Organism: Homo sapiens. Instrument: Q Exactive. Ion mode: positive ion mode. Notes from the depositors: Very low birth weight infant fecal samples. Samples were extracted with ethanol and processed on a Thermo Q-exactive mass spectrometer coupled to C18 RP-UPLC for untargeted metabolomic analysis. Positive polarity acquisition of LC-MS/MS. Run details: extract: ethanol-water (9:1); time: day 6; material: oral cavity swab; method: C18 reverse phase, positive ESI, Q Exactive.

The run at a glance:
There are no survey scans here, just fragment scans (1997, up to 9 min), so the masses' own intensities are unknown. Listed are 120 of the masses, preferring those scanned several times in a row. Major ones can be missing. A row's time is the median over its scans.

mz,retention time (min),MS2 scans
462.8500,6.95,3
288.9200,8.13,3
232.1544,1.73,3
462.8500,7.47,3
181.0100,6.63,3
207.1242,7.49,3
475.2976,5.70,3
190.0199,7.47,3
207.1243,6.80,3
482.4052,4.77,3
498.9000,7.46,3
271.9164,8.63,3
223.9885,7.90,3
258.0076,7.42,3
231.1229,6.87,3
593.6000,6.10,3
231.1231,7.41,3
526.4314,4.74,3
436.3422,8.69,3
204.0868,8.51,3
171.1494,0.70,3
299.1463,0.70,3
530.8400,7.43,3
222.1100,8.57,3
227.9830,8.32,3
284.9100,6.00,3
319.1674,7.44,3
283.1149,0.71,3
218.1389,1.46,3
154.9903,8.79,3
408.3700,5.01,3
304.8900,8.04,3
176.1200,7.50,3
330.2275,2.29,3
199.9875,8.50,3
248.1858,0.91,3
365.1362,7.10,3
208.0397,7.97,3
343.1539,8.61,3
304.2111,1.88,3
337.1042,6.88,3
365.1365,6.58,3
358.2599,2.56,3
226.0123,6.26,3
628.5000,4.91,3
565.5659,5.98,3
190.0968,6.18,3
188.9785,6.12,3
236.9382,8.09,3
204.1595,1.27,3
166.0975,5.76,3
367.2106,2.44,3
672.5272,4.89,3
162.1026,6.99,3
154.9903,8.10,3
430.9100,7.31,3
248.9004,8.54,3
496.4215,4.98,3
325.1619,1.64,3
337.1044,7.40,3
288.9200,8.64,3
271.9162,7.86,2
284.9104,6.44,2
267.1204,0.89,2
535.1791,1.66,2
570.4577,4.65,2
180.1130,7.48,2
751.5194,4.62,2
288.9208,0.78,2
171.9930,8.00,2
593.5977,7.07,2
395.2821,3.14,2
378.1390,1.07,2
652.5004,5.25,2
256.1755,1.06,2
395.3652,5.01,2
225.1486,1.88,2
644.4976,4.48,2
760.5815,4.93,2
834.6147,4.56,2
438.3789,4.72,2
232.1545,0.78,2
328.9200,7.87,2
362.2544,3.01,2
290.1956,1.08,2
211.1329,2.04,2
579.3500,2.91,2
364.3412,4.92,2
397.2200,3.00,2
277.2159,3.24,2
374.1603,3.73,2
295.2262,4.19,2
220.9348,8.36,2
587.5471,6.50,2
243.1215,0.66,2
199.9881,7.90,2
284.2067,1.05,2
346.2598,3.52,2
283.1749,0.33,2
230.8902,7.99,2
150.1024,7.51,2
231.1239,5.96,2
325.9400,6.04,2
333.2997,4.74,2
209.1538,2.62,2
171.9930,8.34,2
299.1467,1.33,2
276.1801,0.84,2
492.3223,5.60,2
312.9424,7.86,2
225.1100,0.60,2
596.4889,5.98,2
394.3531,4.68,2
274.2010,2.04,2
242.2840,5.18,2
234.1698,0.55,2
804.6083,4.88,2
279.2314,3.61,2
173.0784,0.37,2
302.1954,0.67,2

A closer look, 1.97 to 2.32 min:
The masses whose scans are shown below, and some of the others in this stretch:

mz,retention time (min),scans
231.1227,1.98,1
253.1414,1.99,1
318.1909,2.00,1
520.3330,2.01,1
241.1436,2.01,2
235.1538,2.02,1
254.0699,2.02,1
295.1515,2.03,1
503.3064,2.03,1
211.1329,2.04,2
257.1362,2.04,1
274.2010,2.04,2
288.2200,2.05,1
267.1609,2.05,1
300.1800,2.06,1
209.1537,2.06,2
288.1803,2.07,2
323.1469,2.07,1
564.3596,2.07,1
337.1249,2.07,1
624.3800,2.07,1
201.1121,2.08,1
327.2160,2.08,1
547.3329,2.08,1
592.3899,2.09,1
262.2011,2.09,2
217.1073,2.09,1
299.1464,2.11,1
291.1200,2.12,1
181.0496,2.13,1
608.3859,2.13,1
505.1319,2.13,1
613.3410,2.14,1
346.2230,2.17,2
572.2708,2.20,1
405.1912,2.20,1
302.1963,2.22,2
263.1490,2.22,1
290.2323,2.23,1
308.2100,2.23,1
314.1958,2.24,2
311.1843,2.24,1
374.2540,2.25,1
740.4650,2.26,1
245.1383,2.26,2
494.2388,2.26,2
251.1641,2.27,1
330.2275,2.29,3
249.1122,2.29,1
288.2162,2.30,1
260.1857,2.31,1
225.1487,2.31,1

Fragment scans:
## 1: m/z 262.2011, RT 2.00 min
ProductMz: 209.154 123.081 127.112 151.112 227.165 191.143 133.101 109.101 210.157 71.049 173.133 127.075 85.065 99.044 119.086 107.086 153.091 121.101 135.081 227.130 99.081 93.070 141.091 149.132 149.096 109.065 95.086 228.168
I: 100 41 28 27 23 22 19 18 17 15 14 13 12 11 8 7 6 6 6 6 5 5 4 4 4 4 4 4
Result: Likely formula C13H24O4 ([M+NH4]+, ion C13H28NO4+).
Fragment ions:
71.049: C4H7O+
85.065: C5H9O+
93.070: C7H9+
95.086: C7H11+
99.044: C5H7O2+
99.081: C6H11O+
107.086: C8H11+
109.065: C7H9O+
109.101: C8H13+
119.086: C9H11+
121.101: C9H13+
123.081: C8H11O+
127.075: C7H11O2+
127.112: C8H15O+
133.101: C10H13+
135.081: C9H11O+
141.091: C8H13O2+
149.096: C10H13O+
149.132: C11H17+
151.112: C10H15O+
173.133: C13H17+
191.143: C13H19O+
209.154: C13H21O2+
227.165: C13H23O3+
Structure candidates for C13H24O4 [M+NH4]+, most likely first:
CC(=O)CCC(O)C1(C)CCC(C(C)(C)O)O1 (0.11)
other (0.89)

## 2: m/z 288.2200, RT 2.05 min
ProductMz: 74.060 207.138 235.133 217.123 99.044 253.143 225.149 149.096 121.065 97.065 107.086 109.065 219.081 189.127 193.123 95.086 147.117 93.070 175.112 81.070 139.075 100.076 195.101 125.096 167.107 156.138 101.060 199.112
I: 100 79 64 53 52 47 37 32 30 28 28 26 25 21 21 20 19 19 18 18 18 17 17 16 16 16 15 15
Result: Small ions: 95.086 C7H11+, 81.070 C6H9+, 74.060 C3H8NO+.

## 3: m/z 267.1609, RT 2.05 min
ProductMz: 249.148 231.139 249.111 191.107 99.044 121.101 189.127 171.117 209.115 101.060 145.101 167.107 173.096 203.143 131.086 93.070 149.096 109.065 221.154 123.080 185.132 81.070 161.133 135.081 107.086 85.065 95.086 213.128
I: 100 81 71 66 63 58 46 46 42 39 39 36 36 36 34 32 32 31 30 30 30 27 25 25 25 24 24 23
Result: Neutral losses: 2 H2O to 231.139, 3 H2O to 213.128. Small ions: 161.133 C12H17+, 145.101 C11H13+, 131.086 C10H11+, 121.101 C9H13+, 107.086 C8H11+, 95.086 C7H11+, 93.070 C7H9+, 81.070 C6H9+.

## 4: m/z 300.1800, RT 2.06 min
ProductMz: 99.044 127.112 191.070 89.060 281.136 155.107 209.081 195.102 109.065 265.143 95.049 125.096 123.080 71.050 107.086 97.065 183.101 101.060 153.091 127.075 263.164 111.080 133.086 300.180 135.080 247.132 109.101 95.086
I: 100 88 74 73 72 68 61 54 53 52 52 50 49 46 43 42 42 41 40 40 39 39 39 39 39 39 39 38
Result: The ion is C15H26NO5+.
Fragment ions:
71.050: C4H7O+
89.060: C4H9O2+
95.049: C6H7O+
95.086: C7H11+
97.065: C6H9O+
99.044: C5H7O2+
101.060: C5H9O2+
107.086: C8H11+
109.065: C7H9O+
109.101: C8H13+
111.080: C7H11O+
123.080: C8H11O+
125.096: C8H13O+
127.075: C7H11O2+
127.112: C8H15O+
133.086: C6H13O3+
135.080: C9H11O+
153.091: C9H13O2+
155.107: C9H15O2+
183.101: C10H15O3+
195.102: C11H15O3+
247.132: C15H19O3+
265.143: C15H21O4+
300.180: precursor

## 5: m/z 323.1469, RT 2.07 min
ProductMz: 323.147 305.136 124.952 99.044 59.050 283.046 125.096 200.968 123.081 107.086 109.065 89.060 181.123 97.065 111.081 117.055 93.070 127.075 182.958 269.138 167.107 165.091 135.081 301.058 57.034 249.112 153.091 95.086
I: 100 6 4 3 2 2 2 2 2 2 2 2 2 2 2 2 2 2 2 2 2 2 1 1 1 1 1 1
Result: Best ion formula, uncertain: C15H24NaO6+.
Fragment ions:
57.034: C3H5O+
59.050: C3H7O+
89.060: C4H9O2+
93.070: C7H9+
95.086: C7H11+
97.065: C6H9O+
99.044: C5H7O2+
107.086: C8H11+
109.065: C7H9O+
111.081: C7H11O+
117.055: C5H9O3+
123.081: C8H11O+
125.096: C8H13O+
127.075: C7H11O2+
135.081: C9H11O+
153.091: C9H13O2+
165.091: C10H13O2+
167.107: C10H15O2+
181.123: C11H17O2+
249.112: C14H17O4+
269.138: C14H21O5+
305.136: C15H22NaO5+
323.147: precursor

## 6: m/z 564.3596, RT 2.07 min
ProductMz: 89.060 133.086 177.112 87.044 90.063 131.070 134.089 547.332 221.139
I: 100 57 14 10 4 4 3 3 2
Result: C24H50O13, seen as [M+NH4]+. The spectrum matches dodecaethylene glycol, OCCOCCOCCOCCOCCOCCOCCOCCOCCOCCOCCOCCO (MSI level 2). Compound class: Organooxygen compounds.
Fragment ions:
87.044: C4H7O2+
89.060: C4H9O2+ (*CCOCCO)
131.070: C6H11O3+
133.086: C6H13O3+ (*CCOCCOCCO)
177.112: C8H17O4+ (*CCOCCOCCOCCO)
221.139: C10H21O5+ (*CCOCCOCCOCCOCCO)
547.332: C24H51O13+

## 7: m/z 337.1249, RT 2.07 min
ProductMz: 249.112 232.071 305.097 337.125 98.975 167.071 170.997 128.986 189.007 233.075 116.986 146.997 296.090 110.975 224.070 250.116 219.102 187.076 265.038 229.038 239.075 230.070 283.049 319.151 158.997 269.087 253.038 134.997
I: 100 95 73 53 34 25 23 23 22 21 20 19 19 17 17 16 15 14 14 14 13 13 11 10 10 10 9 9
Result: Probably not a sample metabolite as such: calcium adduct ion, CaC9H26N2O7Na+.

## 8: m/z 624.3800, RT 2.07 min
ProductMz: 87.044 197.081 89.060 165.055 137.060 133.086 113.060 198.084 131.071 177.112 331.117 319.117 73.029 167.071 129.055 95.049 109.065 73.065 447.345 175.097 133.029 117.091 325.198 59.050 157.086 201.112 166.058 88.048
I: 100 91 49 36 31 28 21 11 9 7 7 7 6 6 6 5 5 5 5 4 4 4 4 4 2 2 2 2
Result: Small ions: 131.071 C6H11O3+, 89.060 C4H9O2+, 87.044 C4H7O2+, 73.065 C4H9O+, 73.029 C3H5O2+.

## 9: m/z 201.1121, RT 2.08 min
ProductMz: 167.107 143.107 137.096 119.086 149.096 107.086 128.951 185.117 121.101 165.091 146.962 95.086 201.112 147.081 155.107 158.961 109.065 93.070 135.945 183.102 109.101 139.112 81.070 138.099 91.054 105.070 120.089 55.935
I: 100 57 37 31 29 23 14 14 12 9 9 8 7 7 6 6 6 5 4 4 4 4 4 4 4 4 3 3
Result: The ion is C10H17O4+. May be an in-source fragment.
Fragment ions:
81.070: C6H9+
93.070: C7H9+
95.086: C7H11+
107.086: C8H11+
109.065: C7H9O+
109.101: C8H13+
119.086: C9H11+
121.101: C9H13+
137.096: C9H13O+
139.112: C9H15O+
143.107: C8H15O2+
147.081: C10H11O+
155.107: C9H15O2+
165.091: C10H13O2+
183.102: C10H15O3+
201.112: precursor

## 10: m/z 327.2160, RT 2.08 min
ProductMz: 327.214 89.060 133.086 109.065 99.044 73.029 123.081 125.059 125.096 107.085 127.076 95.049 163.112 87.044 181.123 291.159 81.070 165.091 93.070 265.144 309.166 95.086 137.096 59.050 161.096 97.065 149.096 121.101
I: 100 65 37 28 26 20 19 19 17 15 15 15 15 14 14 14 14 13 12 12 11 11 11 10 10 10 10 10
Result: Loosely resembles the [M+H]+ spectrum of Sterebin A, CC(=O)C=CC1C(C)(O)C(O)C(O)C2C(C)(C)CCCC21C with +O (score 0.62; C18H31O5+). Formula candidates: C18H31O5+, score 0.50. Assuming C18H31O5+: assigned ions: 265.144 C15H21O4+, 181.123 C11H17O2+, 165.091 C10H13O2+, 163.112 C11H15O+, 161.096 C11H13O+, 149.096 C10H13O+, 137.096 C9H13O+, 127.076 C7H11O2+, 125.096 C8H13O+, 125.059 C7H9O2+, 123.081 C8H11O+, 121.101 C9H13+, 109.065 C7H9O+, 107.085 C8H11+, 99.044 C5H7O2+, 97.065 C6H9O+, 95.086 C7H11+, 95.049 C6H7O+, 93.070 C7H9+, 87.044 C4H7O2+, 81.070 C6H9+, 73.029 C3H5O2+, 59.050 C3H7O+.

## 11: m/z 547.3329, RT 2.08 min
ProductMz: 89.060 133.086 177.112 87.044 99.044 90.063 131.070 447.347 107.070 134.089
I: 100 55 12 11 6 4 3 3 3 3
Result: Appears at about the same time as scan 6, and together they fit one molecule, C24H50O13, as [M+NH4]+ there and [M+H]+ here. Likely dodecaethylene glycol, OCCOCCOCCOCCOCCOCCOCCOCCOCCOCCOCCOCCO (C24H50O13, [M+H]+). Likely class: Organooxygen compounds.
Fragment ions:
87.044: C4H7O2+
89.060: C4H9O2+ (*CCOCCO)
99.044: C5H7O2+
133.086: C6H13O3+ (*CCOCCOCCO)
177.112: C8H17O4+ (*CCOCCOCCOCCO)
Structure candidates for C24H50O13 [M+H]+, most likely first:
dodecaethylene glycol, OCCOCCOCCOCCOCCOCCOCCOCCOCCOCCOCCOCCO (0.84)
other (0.16)

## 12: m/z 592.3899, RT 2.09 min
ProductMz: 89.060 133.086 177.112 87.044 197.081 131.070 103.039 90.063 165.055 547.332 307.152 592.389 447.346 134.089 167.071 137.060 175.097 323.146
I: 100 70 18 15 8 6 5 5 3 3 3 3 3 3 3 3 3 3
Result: Likely formula C26H54O13 ([M+NH4]+, ion C26H58NO13+). Likely class: Organooxygen compounds.
Fragment ions:
87.044: C4H7O2+
89.060: C4H9O2+
103.039: C4H7O3+
131.070: C6H11O3+
133.086: C6H13O3+
177.112: C8H17O4+
197.081: C10H13O4+
592.389: precursor
Structure candidates for C26H54O13 [M+NH4]+, most likely first:
CCOCCOCCOCCOCCOCCOCCOCCOCCOCCOCCOCCOCCO (0.43)
OCCOCCOCCOCCOCCOCCCCOCCOCCOCCOCCOCCOCCO (0.05)
other (0.52)

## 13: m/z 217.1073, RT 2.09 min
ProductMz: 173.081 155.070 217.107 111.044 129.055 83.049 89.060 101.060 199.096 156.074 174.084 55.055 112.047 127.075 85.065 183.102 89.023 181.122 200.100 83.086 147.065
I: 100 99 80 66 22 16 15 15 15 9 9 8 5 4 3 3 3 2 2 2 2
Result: Tentatively Lactone G (AA-DEG), O=C1CCCCC(=O)OCCOCCO1 (C10H16O5, [M+H]+).
Fragment ions:
55.055: C4H7+
83.049: C5H7O+
89.060: C4H9O2+
101.060: C5H9O2+
111.044: C6H7O2+
127.075: C7H11O2+
129.055: C6H9O3+
155.070: C8H11O3+
173.081: C8H13O4+
199.096: C10H15O4+
217.107: precursor
Structure candidates for C10H16O5 [M+H]+, most likely first:
Lactone G (AA-DEG), O=C1CCCCC(=O)OCCOCCO1 (0.62)
other (0.38)

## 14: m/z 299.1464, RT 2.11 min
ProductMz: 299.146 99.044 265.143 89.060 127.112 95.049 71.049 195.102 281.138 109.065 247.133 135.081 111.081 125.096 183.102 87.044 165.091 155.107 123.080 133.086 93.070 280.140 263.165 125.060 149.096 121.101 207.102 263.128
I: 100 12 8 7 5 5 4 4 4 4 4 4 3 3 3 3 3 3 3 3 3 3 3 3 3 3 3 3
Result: Small ions: 133.086 C6H13O3+, 121.101 C9H13+, 93.070 C7H9+, 89.060 C4H9O2+, 87.044 C4H7O2+, 71.049 C4H7O+.

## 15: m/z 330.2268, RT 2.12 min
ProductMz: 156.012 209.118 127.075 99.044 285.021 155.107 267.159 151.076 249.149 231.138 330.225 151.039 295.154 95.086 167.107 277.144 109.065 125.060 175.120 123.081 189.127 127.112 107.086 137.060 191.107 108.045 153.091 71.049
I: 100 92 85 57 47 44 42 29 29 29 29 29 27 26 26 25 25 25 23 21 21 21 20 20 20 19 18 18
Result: Best ion formula, uncertain: C17H32NO5+. This scan alone may not settle the call.
Fragment ions:
71.049: C4H7O+
95.086: C7H11+
99.044: C5H7O2+
107.086: C8H11+
108.045: C6H6NO+
109.065: C7H9O+
123.081: C8H11O+
125.060: C7H9O2+
127.075: C7H11O2+
127.112: C8H15O+
137.060: C8H9O2+
151.039: C8H7O3+
151.076: C9H11O2+
153.091: C9H13O2+
155.107: C9H15O2+
167.107: C10H15O2+
231.138: C15H19O2+
249.149: C15H21O3+
267.159: C15H23O4+
330.225: precursor

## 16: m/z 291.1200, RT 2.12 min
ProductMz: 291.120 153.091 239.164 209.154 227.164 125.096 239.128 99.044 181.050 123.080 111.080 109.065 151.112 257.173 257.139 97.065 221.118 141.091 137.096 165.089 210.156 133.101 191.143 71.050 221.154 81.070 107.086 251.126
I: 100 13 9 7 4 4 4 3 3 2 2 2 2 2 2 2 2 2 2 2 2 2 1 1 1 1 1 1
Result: Likely formula C14H20O5 ([M+Na]+, ion C14H20NaO5+).
Fragment ions:
71.050: C4H7O+
81.070: C6H9+
97.065: C6H9O+
99.044: C5H7O2+
107.086: C8H11+
109.065: C7H9O+
111.080: C7H11O+
123.080: C8H11O+
125.096: C8H13O+
133.101: C10H13+
137.096: C9H13O+
141.091: C8H13O2+
151.112: C10H15O+
153.091: C9H13O2+
165.089: C8H14NaO2+
181.050: C9H9O4+
221.118: C13H17O3+
239.128: C13H19O4+
291.120: precursor

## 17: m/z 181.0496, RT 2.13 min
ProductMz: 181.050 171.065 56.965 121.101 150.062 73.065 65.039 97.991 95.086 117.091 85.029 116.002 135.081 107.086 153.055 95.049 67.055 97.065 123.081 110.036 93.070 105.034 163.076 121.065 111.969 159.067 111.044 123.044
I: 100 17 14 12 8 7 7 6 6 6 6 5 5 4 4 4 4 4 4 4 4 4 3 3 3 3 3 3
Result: The ion is C9H9O4+. This scan alone may not settle the call.

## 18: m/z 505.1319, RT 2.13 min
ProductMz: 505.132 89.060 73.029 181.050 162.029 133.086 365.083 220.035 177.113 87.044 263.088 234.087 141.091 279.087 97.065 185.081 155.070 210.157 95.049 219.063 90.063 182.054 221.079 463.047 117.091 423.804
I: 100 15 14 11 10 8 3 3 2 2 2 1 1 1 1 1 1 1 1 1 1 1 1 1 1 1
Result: [M+Na]+ of C22H26O12; a weak lead is 4-Hydroxy-2-methoxyphenol 1-O-(6-O-syringoyl)glucoside, COc1cc(O)ccc1OC1OC(COC(=O)c2cc(OC)c(O)c(OC)c2)C(O)C(O)C1O or something close to it. Likely class: Tannins.
Fragment ions:
73.029: C3H5O2+
87.044: C4H7O2+
89.060: C4H9O2+
97.065: C6H9O+
133.086: C6H13O3+
141.091: C8H13O2+
155.070: C8H11O3+
162.029: C7H7NaO3+•
177.113: C8H17O4+
181.050: C9H9O4+
185.081: C9H13O4+
220.035: C9H9NaO5+•
263.088: C12H16NaO5+
279.087: C14H15O6+
365.083: C15H18NaO9+
505.132: precursor
Structure candidates for C22H26O12 [M+Na]+, most likely first:
4-Hydroxy-2-methoxyphenol 1-O-(6-O-syringoyl)glucoside, COc1cc(O)ccc1OC1OC(COC(=O)c2cc(OC)c(O)c(OC)c2)C(O)C(O)C1O (0.18)
COc1cc(OC2OC(COC(=O)c3cc(OC)c(O)c(OC)c3)C(O)C(O)C2O)ccc1O (0.12)
other (0.70)

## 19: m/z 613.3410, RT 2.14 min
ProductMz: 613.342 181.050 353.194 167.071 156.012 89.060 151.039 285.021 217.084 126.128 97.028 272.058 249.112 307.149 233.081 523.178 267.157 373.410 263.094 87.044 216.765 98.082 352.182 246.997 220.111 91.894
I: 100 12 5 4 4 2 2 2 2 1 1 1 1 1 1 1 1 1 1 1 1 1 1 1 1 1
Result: Likely HO-PEG13-OH, OCCOCCOCCOCCOCCOCCOCCOCCOCCOCCOCCOCCOCCO (C26H54O14, [M+Na]+). Likely class: Organooxygen compounds. This ion alone may not settle the call.
Fragment ions:
87.044: C4H7O2+
89.060: C4H9O2+ (*CCOCCO)
97.028: C5H5O2+
151.039: C8H7O3+
167.071: C9H11O3+
181.050: C9H9O4+
233.081: C13H13O4+
249.112: C14H17O4+
613.342: precursor

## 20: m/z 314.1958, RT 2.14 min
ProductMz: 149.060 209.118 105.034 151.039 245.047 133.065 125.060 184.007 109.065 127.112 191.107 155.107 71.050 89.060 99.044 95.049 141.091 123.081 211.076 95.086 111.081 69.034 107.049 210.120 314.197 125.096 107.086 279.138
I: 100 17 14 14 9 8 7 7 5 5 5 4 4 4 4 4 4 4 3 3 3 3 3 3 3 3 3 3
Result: Best ion formula, uncertain: C16H28NO5+.
Fragment ions:
71.050: C4H7O+
105.034: C7H5O+
109.065: C7H9O+
125.060: C7H9O2+
127.112: C8H15O+
133.065: C9H9O+
149.060: C9H9O2+
151.039: C8H7O3+
155.107: C9H15O2+
209.118: C12H17O3+
314.197: precursor
Structure candidates for C16H24O5 [M+NH4]+, most likely first:
2-[2-(2-propan-2-yloxyethoxy)ethoxy]ethyl benzoate, CC(C)OCCOCCOCCOC(=O)c1ccccc1 (0.08)
2-[2-(2-propoxyethoxy)ethoxy]ethyl benzoate, CCCOCCOCCOCCOC(=O)c1ccccc1 (in silico) (0.03)
other (0.89)

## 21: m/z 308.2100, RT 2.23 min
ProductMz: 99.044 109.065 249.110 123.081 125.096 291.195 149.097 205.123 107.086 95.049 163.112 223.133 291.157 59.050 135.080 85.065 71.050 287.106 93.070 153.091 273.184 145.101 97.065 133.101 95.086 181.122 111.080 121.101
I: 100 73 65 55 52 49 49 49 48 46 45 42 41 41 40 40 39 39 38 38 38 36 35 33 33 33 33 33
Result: Small ions: 145.101 C11H13+, 133.101 C10H13+, 121.101 C9H13+, 107.086 C8H11+, 95.086 C7H11+, 93.070 C7H9+, 71.050 C4H7O+, 59.050 C3H7O+.

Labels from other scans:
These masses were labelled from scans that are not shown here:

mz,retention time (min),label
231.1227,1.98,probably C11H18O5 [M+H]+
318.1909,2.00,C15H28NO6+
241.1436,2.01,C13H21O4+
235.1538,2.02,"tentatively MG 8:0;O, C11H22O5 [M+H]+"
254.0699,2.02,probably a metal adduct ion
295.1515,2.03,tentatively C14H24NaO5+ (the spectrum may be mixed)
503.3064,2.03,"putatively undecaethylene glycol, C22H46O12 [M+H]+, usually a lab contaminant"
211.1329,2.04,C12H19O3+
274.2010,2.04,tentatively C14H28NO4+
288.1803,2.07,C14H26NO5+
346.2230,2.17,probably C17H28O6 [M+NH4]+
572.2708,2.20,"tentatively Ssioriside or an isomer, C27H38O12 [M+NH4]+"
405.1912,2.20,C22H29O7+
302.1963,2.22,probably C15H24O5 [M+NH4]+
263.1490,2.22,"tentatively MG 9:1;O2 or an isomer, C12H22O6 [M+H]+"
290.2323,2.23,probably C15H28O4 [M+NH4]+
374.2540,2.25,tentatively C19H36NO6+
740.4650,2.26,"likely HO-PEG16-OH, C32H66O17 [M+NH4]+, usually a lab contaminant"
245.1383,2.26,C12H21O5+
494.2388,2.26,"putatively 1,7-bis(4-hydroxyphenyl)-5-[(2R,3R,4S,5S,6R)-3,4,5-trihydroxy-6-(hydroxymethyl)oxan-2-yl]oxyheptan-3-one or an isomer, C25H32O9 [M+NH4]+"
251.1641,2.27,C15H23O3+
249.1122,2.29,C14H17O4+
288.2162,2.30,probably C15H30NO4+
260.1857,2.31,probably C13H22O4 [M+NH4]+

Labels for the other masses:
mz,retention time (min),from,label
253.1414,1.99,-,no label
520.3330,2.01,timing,"probably [M+NH4]+ of the molecule that gives 503.3064 (putatively undecaethylene glycol), usually a lab contaminant"
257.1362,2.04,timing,probably [M+Na]+ of the molecule that gives 235.1538 (tentatively MG 8:0;O)
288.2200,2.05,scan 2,no label
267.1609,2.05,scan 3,no label
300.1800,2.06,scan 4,C15H26NO5+
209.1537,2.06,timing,probably [M+H-2H2O]+ of the molecule that gives 262.2011 (C13H24O4)
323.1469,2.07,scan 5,tentatively C15H24NaO6+
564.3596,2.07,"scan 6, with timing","probably [M+NH4]+ of the molecule that gives 547.3329 (likely dodecaethylene glycol), usually a lab contaminant"
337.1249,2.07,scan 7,probably a calcium adduct ion
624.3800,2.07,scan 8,no label
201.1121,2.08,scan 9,C10H17O4+
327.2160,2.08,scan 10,no label
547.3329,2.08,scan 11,"likely dodecaethylene glycol, C24H50O13 [M+H]+, usually a lab contaminant"
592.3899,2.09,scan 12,"probably C26H54O13 [M+NH4]+, in a PEG-type series, so probably a contaminant"
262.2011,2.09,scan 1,probably C13H24O4 [M+NH4]+
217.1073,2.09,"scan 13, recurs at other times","tentatively Lactone G (AA-DEG), C10H16O5 [M+H]+, usually a lab contaminant (perhaps background, or a peak's tail)"
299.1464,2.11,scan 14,no label
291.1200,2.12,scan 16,probably C14H20O5 [M+Na]+
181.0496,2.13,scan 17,probably C9H9O4+
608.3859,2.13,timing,"probably [M+NH4]+ of the molecule that gives 613.3410 (likely HO-PEG13-OH), usually a lab contaminant"
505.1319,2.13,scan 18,"tentatively 4-Hydroxy-2-methoxyphenol 1-O-(6-O-syringoyl)glucoside or an isomer, C22H26O12 [M+Na]+"
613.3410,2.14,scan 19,"likely HO-PEG13-OH, C26H54O14 [M+Na]+, usually a lab contaminant"
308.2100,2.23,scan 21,no label
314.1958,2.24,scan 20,tentatively C16H28NO5+
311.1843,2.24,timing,probably [M+H-H2O]+ of the molecule that gives 346.2230 (C17H28O6)
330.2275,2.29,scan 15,tentatively C17H32NO5+
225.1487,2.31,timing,probably [M+H-H2O]+ of the molecule that gives 260.1857 (C13H22O4)

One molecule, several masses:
- At 2.02 min, 2 masses probably come from one molecule, tentatively MG 8:0;O (C11H22O5): 235.1538 [M+H]+ and 257.1362 [M+Na]+.
- At 2.03 min, 2 masses probably come from one molecule, putatively undecaethylene glycol (C22H46O12), usually a lab contaminant: 503.3064 [M+H]+ and 520.3330 [M+NH4]+.
- At 2.08 min, 2 masses probably come from one molecule, likely dodecaethylene glycol (C24H50O13), usually a lab contaminant: 547.3329 [M+H]+ and 564.3596 [M+NH4]+.
- At 2.09 min, 2 masses probably come from one molecule, C13H24O4: 262.2011 [M+NH4]+ and 209.1537 [M+H-2H2O]+.
- At 2.14 min, 2 masses probably come from one molecule, likely HO-PEG13-OH (C26H54O14), usually a lab contaminant: 613.3410 [M+Na]+ and 608.3859 [M+NH4]+.
- At 2.17 min, 2 masses probably come from one molecule, C17H28O6: 346.2230 [M+NH4]+ and 311.1843 [M+H-H2O]+.
- At 2.31 min, 2 masses probably come from one molecule, C13H22O4: 260.1857 [M+NH4]+ and 225.1487 [M+H-H2O]+.